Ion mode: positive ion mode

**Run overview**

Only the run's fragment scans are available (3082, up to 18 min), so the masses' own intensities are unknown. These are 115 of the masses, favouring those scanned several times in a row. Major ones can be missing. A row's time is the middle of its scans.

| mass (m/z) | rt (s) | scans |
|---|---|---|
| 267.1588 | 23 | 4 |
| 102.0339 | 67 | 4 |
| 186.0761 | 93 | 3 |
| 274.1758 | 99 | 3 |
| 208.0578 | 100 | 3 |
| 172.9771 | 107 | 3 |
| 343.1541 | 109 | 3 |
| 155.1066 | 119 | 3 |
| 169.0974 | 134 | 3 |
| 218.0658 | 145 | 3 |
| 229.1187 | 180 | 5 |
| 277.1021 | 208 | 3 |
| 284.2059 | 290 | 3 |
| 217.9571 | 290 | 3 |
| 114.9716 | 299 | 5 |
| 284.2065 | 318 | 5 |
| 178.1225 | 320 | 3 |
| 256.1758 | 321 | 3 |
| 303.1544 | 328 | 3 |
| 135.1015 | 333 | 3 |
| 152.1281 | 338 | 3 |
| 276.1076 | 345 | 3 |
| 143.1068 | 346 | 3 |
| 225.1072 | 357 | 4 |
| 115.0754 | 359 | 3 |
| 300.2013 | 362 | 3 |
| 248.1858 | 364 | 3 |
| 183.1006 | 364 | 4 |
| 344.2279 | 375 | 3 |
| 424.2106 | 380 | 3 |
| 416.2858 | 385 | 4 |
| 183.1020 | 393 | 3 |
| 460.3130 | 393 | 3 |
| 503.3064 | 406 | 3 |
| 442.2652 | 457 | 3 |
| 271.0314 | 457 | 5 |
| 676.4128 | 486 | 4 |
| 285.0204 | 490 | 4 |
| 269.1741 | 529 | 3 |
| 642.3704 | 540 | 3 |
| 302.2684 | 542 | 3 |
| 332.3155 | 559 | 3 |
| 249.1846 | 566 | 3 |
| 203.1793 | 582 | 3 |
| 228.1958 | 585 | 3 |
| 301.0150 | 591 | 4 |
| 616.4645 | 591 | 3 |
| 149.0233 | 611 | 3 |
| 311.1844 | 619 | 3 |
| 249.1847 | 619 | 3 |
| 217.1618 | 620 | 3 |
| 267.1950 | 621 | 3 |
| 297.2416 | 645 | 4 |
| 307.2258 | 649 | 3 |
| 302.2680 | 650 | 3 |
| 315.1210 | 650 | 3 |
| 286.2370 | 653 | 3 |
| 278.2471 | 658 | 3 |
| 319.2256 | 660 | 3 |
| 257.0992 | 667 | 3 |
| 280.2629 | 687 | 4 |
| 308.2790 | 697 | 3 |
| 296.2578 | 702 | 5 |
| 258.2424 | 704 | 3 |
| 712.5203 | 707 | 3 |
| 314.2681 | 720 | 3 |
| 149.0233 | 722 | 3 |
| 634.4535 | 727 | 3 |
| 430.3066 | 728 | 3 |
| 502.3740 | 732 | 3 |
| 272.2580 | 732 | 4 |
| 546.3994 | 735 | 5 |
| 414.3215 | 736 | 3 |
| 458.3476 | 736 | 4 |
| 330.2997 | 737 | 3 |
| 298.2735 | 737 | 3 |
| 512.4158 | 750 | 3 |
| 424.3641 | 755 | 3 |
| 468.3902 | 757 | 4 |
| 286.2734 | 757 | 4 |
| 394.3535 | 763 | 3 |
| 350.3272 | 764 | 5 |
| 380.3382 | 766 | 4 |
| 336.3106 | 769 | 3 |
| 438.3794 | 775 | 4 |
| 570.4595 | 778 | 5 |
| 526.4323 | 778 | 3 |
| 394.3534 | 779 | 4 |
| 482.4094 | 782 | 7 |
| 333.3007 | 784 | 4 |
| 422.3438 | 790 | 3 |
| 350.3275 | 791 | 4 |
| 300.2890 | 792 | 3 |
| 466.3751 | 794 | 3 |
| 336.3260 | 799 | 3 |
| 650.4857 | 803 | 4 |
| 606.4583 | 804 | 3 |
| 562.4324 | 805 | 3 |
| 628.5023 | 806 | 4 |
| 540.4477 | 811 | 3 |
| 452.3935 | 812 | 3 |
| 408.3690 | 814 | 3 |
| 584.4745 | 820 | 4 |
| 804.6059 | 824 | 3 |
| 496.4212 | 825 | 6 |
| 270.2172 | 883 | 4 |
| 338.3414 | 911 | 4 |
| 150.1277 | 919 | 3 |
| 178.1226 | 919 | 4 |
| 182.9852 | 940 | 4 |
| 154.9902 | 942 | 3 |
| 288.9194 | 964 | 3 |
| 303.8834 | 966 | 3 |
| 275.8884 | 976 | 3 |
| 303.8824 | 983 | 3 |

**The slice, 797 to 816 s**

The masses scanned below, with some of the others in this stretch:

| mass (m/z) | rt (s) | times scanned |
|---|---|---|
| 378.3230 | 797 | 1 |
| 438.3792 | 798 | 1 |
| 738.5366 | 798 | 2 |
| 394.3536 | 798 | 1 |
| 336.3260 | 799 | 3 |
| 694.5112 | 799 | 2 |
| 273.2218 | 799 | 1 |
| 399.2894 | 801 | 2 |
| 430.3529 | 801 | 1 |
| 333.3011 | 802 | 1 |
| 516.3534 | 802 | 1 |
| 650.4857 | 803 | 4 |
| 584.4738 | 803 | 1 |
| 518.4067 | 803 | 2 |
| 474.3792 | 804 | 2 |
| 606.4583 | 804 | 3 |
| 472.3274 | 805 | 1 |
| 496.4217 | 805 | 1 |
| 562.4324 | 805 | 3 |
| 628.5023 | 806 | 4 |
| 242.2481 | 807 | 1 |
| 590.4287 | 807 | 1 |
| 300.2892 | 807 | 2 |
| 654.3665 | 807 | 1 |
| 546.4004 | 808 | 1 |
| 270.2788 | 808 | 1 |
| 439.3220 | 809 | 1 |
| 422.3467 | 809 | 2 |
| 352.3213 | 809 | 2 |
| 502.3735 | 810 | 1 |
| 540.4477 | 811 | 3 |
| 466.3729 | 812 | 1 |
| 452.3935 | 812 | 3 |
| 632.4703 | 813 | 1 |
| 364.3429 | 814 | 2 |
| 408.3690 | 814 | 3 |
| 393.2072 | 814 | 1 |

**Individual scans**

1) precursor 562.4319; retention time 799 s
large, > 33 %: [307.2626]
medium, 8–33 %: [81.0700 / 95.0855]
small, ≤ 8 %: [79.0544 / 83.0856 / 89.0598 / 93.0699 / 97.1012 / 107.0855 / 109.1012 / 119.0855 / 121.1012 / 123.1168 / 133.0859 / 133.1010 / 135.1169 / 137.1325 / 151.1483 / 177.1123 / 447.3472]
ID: [M+NH4]+ of C30H56O8; a weak lead is CCCCCC=CCC=CCCCCCCCC(=O)OCCOCCOCCOCCOCCOCCO or something close to it. Estimated probability 0.65.
Assigned peaks: 307.2626 = C20H35O2+ | 109.1012 = C8H13+ | 95.0855 = C7H11+ | 81.0700 = C6H9+

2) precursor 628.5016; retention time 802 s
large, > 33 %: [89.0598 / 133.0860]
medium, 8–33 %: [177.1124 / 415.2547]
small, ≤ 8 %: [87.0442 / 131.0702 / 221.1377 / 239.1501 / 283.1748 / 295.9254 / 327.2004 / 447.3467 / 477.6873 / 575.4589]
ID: [M+NH4]+ of C32H66O10; a weak lead is CCCCCCCCCCCCCCOCCOCCOCCOCCOCCOCCOCCOCCOCCO or something close to it. Estimated probability 0.66. Class: Organooxygen compounds.
Assigned peaks: 415.2547 = C18H39O10+ | 177.1124 = C8H17O4+ | 133.0860 = C6H13O3+ | 89.0598 = C4H9O2+ | 87.0442 = C4H7O2+

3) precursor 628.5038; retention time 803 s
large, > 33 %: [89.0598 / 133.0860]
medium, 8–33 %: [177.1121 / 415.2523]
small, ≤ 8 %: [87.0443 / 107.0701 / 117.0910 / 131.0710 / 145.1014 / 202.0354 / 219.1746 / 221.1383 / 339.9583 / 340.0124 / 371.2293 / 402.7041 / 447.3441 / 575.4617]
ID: [M+NH4]+ of C32H66O10; a weak lead is CCCCCCCCCCCCCCOCCOCCOCCOCCOCCOCCOCCOCCOCCO or something close to it. Estimated probability 0.66. Class: Organooxygen compounds.
Assigned peaks: 415.2523 = C18H39O10+ | 177.1121 = C8H17O4+ | 133.0860 = C6H13O3+ | 89.0598 = C4H9O2+ | 87.0443 = C4H7O2+

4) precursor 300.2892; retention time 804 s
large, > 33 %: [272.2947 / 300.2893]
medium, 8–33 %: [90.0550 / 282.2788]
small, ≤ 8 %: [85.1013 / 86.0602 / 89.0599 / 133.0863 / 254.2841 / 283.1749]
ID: Ion C18H38NO2+, likely [M+H]+ of C18H37NO2; structure open. Estimated probability 0.98.
Assigned peaks: 300.2893 = C18H38NO2+ precursor | 282.2788 = C18H36NO+ | 272.2947 = C17H38NO+ | 90.0550 = C3H8NO2+ | 85.1013 = C6H13+

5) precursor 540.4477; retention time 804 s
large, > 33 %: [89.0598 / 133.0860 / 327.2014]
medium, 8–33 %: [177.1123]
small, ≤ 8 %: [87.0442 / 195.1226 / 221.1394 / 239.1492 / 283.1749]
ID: [M+NH4]+ of C28H58O8; a weak lead is CCCCCCCCCCCCCCOCCOCCOCCOCCOCCOCCOCCO or something close to it. Estimated probability 0.61. Class: Organooxygen compounds.
Assigned peaks: 327.2014 = C14H31O8+

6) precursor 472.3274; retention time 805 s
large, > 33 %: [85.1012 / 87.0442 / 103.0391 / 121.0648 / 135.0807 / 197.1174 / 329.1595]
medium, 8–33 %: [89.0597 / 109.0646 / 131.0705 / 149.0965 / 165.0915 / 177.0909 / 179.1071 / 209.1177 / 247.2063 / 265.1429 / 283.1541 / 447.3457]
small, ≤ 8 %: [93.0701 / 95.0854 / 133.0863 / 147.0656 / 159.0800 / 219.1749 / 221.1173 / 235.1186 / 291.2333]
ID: [M+NH4]+ of C25H42O7; a weak lead is CCCCCCCCCc1ccc(OCCOCCOCCOCCOCC(=O)O)cc1 or something close to it. Estimated probability 0.52.
Assigned peaks: 329.1595 = C16H25O7+ | 291.2333 = C19H31O2+ | 283.1541 = C15H23O5+ | 247.2063 = C17H27O+ | 235.1186 = C10H19O6+ | 221.1173 = C13H17O3+ | 219.1749 = C15H23O+ | 209.1177 = C12H17O3+ | 197.1174 = C11H17O3+ | 179.1071 = C11H15O2+ | 177.0909 = C11H13O2+ | 165.0915 = C10H13O2+ | 159.0800 = C11H11O+ | 149.0965 = C10H13O+ | 147.0656 = C6H11O4+ | 135.0807 = C9H11O+ | 131.0705 = C6H11O3+ | 121.0648 = C8H9O+ | 109.0646 = C7H9O+ | 103.0391 = C4H7O3+ | 95.0854 = C7H11+ | 93.0701 = C7H9+ | 87.0442 = C4H7O2+ | 85.1012 = C6H13+
Chance of each structure for C25H42O7 [M+NH4]+: 21% CCCCCCCCCc1ccc(OCCOCCOCCOCCOCC(=O)O)cc1 | 9% CCC(C)CCC(CC)c1ccc(OCCOCCOCCOCCOCC(=O)O)cc1 | 5% CCCCCCC(C)(C)c1ccc(OCCOCCOCCOCCOCC(=O)O)cc1 (in silico) | 65% none of these

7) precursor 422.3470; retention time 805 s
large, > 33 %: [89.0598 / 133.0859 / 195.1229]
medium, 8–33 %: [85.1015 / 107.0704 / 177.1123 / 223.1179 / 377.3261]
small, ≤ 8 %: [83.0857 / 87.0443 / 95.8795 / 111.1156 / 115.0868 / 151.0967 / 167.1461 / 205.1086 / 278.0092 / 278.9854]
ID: Ion C22H48NO6+, likely [M+NH4]+ of C22H44O6; structure open. Estimated probability 0.94. Class: Carboxylic acids and derivatives.
Assigned peaks: 377.3261 = C21H45O5+ | 223.1179 = C9H19O6+ | 195.1229 = C8H19O5+ | 151.0967 = C6H15O4+ | 107.0704 = C4H11O3+ | 85.1015 = C6H13+
Chance of each structure for C22H44O6 [M+NH4]+: 12% CCCCCCCCCCCCCOCCOCCOCCOCCOC=O (in silico) | 88% none of these

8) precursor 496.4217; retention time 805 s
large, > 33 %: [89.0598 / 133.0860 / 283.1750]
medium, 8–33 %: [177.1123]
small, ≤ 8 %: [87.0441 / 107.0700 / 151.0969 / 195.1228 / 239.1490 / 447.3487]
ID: Ion C26H58NO7+, likely [M+NH4]+ of C26H54O7; structure open. Estimated probability 0.92. Class: Organooxygen compounds.
Assigned peaks: 283.1750 = C12H27O7+ | 195.1228 = C8H19O5+

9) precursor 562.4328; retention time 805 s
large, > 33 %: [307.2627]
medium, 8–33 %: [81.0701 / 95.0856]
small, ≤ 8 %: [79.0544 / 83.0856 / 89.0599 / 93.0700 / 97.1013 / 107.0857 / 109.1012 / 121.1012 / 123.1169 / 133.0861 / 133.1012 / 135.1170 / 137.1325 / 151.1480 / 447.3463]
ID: [M+NH4]+ of C30H56O8; a weak lead is CCCCCC=CCC=CCCCCCCCC(=O)OCCOCCOCCOCCOCCOCCO or something close to it. Estimated probability 0.65. Class: Fatty Acyls.
Assigned peaks: 307.2627 = C20H35O2+ | 109.1012 = C8H13+ | 95.0856 = C7H11+ | 81.0701 = C6H9+

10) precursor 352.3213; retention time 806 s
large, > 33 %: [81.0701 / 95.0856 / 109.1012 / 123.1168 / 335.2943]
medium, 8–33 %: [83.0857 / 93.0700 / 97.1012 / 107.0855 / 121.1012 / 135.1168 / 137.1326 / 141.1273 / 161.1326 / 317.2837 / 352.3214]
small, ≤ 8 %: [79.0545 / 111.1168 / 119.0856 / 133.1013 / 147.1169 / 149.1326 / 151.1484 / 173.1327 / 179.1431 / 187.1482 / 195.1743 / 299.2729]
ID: Ion formula C22H42NO2+; adduct and structure open. Possibly formed in the source. Estimated probability 1.00.
Assigned peaks: 352.3214 = C22H42NO2+ precursor | 335.2943 = C22H39O2+ | 317.2837 = C22H37O+ | 299.2729 = C22H35+ | 195.1743 = C13H23O+ | 187.1482 = C14H19+ | 179.1431 = C12H19O+ | 173.1327 = C13H17+ | 161.1326 = C12H17+ | 151.1484 = C11H19+ | 149.1326 = C11H17+ | 147.1169 = C11H15+ | 141.1273 = C9H17O+ | 137.1326 = C10H17+ | 135.1168 = C10H15+ | 133.1013 = C10H13+ | 123.1168 = C9H15+ | 121.1012 = C9H13+ | 119.0856 = C9H11+ | 111.1168 = C8H15+ | 109.1012 = C8H13+ | 107.0855 = C8H11+ | 97.1012 = C7H13+ | 95.0856 = C7H11+ | 93.0700 = C7H9+ | 83.0857 = C6H11+ | 81.0701 = C6H9+ | 79.0545 = C6H7+

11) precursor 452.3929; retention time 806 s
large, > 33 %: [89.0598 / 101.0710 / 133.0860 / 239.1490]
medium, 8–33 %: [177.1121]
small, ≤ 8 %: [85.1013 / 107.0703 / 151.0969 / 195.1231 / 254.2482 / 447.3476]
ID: [M+NH4]+ of C24H50O6; a weak lead is CCCCCCCCCCCCCCOCCOCCOCCOCCOCCO or something close to it. Estimated probability 0.68.
Assigned peaks: 239.1490 = C10H23O6+ | 195.1231 = C8H19O5+ | 151.0969 = C6H15O4+

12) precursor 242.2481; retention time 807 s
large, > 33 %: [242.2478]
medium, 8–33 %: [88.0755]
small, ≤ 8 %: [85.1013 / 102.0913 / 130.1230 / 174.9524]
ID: Ion C15H32NO+, likely [M+H]+ of C15H31NO; structure open. Estimated probability 0.91.
Assigned peaks: 242.2478 = C15H32NO+ precursor | 130.1230 = C7H16NO+ | 102.0913 = C5H12NO+ | 88.0755 = C4H10NO+ | 85.1013 = C6H13+
Chance of each structure for C15H31NO [M+H]+: 23% Pentadecanamide, CCCCCCCCCCCCCCC(N)=O | 6% N-tridecylacetamide, CCCCCCCCCCCCCNC(C)=O | 3% N-(9-methyldecyl)butanamide, CCCC(=O)NCCCCCCCCC(C)C | 68% none of these

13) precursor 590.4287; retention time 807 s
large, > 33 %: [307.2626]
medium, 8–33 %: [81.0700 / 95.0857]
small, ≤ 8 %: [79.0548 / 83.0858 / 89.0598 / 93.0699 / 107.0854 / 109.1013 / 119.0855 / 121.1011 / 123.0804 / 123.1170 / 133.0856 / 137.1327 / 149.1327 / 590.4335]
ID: Fragments with one fitting formula: 109.1013 C8H13+, 95.0857 C7H11+, 81.0700 C6H9+. Candidate ion formulas, none certain: C31H60NO9+ 0.16. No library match.

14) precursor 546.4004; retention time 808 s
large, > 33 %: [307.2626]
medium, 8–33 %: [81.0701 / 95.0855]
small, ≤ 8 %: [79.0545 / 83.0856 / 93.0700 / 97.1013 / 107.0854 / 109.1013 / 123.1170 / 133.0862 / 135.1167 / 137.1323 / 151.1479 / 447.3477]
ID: Candidate ion formulas, none certain: C29H56NO8+ 0.75. Assuming C29H56NO8+: assigned ions: 307.2626 C20H35O2+, 109.1013 C8H13+, 95.0855 C7H11+, 81.0701 C6H9+. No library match.

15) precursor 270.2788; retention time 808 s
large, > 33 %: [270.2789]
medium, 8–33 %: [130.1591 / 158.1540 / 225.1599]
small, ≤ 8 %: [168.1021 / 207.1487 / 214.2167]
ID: Ion C17H36NO+, likely [M+H]+ of C17H35NO; structure open. Estimated probability 0.81.
Assigned peaks: 270.2789 = C17H36NO+ precursor | 214.2167 = C13H28NO+ | 158.1540 = C9H20NO+ | 130.1591 = C8H20N+
Chance of each structure for C17H35NO [M+H]+: 7% N,N-dibutylnonanamide, CCCCCCCCC(=O)N(CCCC)CCCC | 5% N-octylnonanamide, CCCCCCCCNC(=O)CCCCCCCC | 4% 7-methyl-N-octyloctanamide, CCCCCCCCNC(=O)CCCCCC(C)C | 84% none of these

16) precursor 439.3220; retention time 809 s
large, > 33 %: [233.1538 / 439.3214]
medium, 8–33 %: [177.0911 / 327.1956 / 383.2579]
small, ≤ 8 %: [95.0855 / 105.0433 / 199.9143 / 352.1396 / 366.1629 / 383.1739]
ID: Ion C29H43O3+, likely [M+H]+ of C29H42O3; structure open. Estimated probability 0.99. Class: Benzene and substituted derivatives.
Assigned peaks: 439.3214 = C29H43O3+ precursor | 383.2579 = C25H35O3+ | 327.1956 = C21H27O3+ | 233.1538 = C15H21O2+ | 177.0911 = C11H13O2+

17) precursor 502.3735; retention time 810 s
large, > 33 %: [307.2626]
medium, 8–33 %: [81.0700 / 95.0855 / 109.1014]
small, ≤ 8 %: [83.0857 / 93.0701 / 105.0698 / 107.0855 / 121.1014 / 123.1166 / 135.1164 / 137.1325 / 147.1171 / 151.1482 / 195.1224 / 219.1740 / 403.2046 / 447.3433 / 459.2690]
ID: Candidate ion formulas, none certain: C27H52NO7+ 0.81. Assuming C27H52NO7+: peaks explained: 307.2626 C20H35O2+, 219.1740 C15H23O+, 109.1014 C8H13+, 95.0855 C7H11+, 81.0700 C6H9+. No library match.

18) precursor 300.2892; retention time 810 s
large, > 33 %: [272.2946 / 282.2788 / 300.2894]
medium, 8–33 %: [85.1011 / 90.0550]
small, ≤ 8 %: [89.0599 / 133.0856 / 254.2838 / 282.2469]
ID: Ion C18H38NO2+, likely [M+H]+ of C18H37NO2; structure open. Estimated probability 0.98.
Assigned peaks: 300.2894 = C18H38NO2+ precursor | 282.2788 = C18H36NO+ | 272.2946 = C17H38NO+ | 90.0550 = C3H8NO2+ | 85.1011 = C6H13+

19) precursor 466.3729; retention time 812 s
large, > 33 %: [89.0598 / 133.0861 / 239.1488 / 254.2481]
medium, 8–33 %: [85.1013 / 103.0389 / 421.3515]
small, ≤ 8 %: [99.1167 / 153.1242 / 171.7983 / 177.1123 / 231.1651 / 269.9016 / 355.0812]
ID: Ion formula C24H52NO7+; adduct and structure open. Estimated probability 0.96.
Assigned peaks: 421.3515 = C23H49O6+ | 254.2481 = C16H32NO+ | 239.1488 = C10H23O6+ | 103.0389 = C4H7O3+ | 99.1167 = C7H15+ | 85.1013 = C6H13+

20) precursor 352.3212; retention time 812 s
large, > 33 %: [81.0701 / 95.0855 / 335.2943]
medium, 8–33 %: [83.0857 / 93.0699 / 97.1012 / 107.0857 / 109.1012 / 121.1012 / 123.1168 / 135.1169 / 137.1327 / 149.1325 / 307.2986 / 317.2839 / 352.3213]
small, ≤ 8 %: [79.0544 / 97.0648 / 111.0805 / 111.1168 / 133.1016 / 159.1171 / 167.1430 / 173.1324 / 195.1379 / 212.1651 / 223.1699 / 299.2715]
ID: Ion formula C22H42NO2+; adduct and structure open. Possibly formed in the source. Estimated probability 1.00.
Assigned peaks: 352.3213 = C22H42NO2+ precursor | 335.2943 = C22H39O2+ | 317.2839 = C22H37O+ | 307.2986 = C21H39O+ | 223.1699 = C14H23O2+ | 212.1651 = C12H22NO2+ | 195.1379 = C12H19O2+ | 173.1324 = C13H17+ | 167.1430 = C11H19O+ | 159.1171 = C12H15+ | 149.1325 = C11H17+ | 137.1327 = C10H17+ | 135.1169 = C10H15+ | 133.1016 = C10H13+ | 123.1168 = C9H15+ | 121.1012 = C9H13+ | 111.1168 = C8H15+ | 111.0805 = C7H11O+ | 109.1012 = C8H13+ | 107.0857 = C8H11+ | 97.1012 = C7H13+ | 97.0648 = C6H9O+ | 95.0855 = C7H11+ | 93.0699 = C7H9+ | 83.0857 = C6H11+ | 81.0701 = C6H9+ | 79.0544 = C6H7+

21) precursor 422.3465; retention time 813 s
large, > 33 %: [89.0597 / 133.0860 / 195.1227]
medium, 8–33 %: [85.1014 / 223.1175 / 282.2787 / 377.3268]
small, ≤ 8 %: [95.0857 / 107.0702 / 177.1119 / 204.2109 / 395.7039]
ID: Ion C22H48NO6+, likely [M+NH4]+ of C22H44O6; structure open. Estimated probability 0.93. Class: Carboxylic acids and derivatives.
Assigned peaks: 377.3268 = C21H45O5+ | 223.1175 = C9H19O6+ | 195.1227 = C8H19O5+ | 107.0702 = C4H11O3+ | 95.0857 = C7H11+ | 85.1014 = C6H13+
Chance of each structure for C22H44O6 [M+NH4]+: 12% CCCCCCCCCCCCCOCCOCCOCCOCCOC=O (in silico) | 88% none of these

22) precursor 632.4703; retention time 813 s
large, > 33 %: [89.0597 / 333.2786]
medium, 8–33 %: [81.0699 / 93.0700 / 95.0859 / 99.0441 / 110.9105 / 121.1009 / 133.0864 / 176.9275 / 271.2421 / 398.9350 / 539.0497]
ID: Fragments with one fitting formula: 133.0864 C6H13O3+, 121.1009 C9H13+, 95.0859 C7H11+, 93.0700 C7H9+, 89.0597 C4H9O2+, 81.0699 C6H9+. Commonly read as 133.0864 (polyethylene glycol unit), 89.0597 (polyethylene glycol unit), though other structures fit. Candidate ion formulas, none certain: C34H66NO9+ 0.15. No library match.

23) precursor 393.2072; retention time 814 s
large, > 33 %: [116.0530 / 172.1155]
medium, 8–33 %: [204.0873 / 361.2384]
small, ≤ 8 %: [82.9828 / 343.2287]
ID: Ion C18H37N2OS3+, likely [M+H]+ of C18H36N2OS3; structure open. Estimated probability 0.75.
Assigned peaks: 204.0873 = C9H18NS2+ | 172.1155 = C9H18NS+ | 116.0530 = C5H10NS+
Chance of each structure for C18H36N2OS3 [M+H]+: 10% CCCCN(CCCC)C(=O)SSC(=S)N(CCCC)CCCC (in silico) | 5% CCCCN(CCCC)C(=S)S(=O)C(=S)N(CCCC)CCCC (in silico) | 85% none of these

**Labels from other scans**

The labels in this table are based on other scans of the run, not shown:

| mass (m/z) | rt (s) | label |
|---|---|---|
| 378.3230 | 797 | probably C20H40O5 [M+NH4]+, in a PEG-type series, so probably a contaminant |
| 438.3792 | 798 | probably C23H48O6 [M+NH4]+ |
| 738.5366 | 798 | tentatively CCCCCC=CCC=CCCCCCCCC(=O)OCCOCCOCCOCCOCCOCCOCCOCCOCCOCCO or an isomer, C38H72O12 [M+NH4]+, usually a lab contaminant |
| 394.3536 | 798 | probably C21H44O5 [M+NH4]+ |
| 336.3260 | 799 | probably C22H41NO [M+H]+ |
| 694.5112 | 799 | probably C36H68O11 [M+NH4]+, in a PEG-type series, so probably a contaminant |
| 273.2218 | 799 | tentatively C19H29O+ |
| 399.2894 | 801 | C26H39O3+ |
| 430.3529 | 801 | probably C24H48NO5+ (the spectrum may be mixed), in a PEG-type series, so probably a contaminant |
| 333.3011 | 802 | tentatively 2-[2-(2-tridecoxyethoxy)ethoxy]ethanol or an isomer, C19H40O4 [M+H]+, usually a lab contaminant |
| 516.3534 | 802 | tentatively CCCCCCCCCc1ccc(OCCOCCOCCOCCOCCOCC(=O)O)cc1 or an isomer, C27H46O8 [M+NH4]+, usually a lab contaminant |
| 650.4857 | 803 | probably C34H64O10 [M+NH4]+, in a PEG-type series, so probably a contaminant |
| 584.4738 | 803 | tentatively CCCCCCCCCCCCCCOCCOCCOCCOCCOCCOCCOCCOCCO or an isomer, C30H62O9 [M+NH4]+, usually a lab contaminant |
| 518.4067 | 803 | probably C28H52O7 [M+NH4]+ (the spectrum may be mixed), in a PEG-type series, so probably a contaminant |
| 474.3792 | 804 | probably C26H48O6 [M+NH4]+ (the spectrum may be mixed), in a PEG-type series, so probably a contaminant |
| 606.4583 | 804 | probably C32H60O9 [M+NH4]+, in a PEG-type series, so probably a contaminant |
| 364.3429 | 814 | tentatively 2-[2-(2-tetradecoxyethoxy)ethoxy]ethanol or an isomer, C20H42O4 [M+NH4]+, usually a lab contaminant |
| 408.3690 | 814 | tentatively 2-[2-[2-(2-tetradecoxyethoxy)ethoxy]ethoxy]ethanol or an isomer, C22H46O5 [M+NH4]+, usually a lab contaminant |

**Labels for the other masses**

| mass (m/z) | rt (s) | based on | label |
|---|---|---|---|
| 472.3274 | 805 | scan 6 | tentatively CCCCCCCCCc1ccc(OCCOCCOCCOCCOCC(=O)O)cc1 or an isomer, C25H42O7 [M+NH4]+, usually a lab contaminant |
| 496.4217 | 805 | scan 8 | probably C26H54O7 [M+NH4]+, in a PEG-type series, so probably a contaminant |
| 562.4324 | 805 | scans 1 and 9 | tentatively CCCCCC=CCC=CCCCCCCCC(=O)OCCOCCOCCOCCOCCOCCO or an isomer, C30H56O8 [M+NH4]+, usually a lab contaminant |
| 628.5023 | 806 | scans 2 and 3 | tentatively CCCCCCCCCCCCCCOCCOCCOCCOCCOCCOCCOCCOCCOCCO or an isomer, C32H66O10 [M+NH4]+, usually a lab contaminant |
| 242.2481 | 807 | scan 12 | probably C15H31NO [M+H]+ |
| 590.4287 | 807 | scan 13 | unknown |
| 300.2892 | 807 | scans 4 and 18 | probably C18H37NO2 [M+H]+ |
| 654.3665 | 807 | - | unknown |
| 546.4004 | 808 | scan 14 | unknown |
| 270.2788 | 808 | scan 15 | probably C17H35NO [M+H]+ |
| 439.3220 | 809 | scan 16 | probably C29H42O3 [M+H]+ |
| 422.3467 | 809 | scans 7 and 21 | probably C22H44O6 [M+NH4]+, in a PEG-type series, so probably a contaminant |
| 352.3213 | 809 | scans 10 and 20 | C22H42NO2+ |
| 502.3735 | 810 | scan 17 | unknown |
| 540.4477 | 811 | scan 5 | tentatively CCCCCCCCCCCCCCOCCOCCOCCOCCOCCOCCOCCO or an isomer, C28H58O8 [M+NH4]+, usually a lab contaminant |
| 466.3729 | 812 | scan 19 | C24H52NO7+, in a PEG-type series, so probably a contaminant |
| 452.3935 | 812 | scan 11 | tentatively CCCCCCCCCCCCCCOCCOCCOCCOCCOCCO or an isomer, C24H50O6 [M+NH4]+, usually a lab contaminant |
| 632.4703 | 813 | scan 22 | unknown |
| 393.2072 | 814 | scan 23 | probably C18H36N2OS3 [M+H]+ |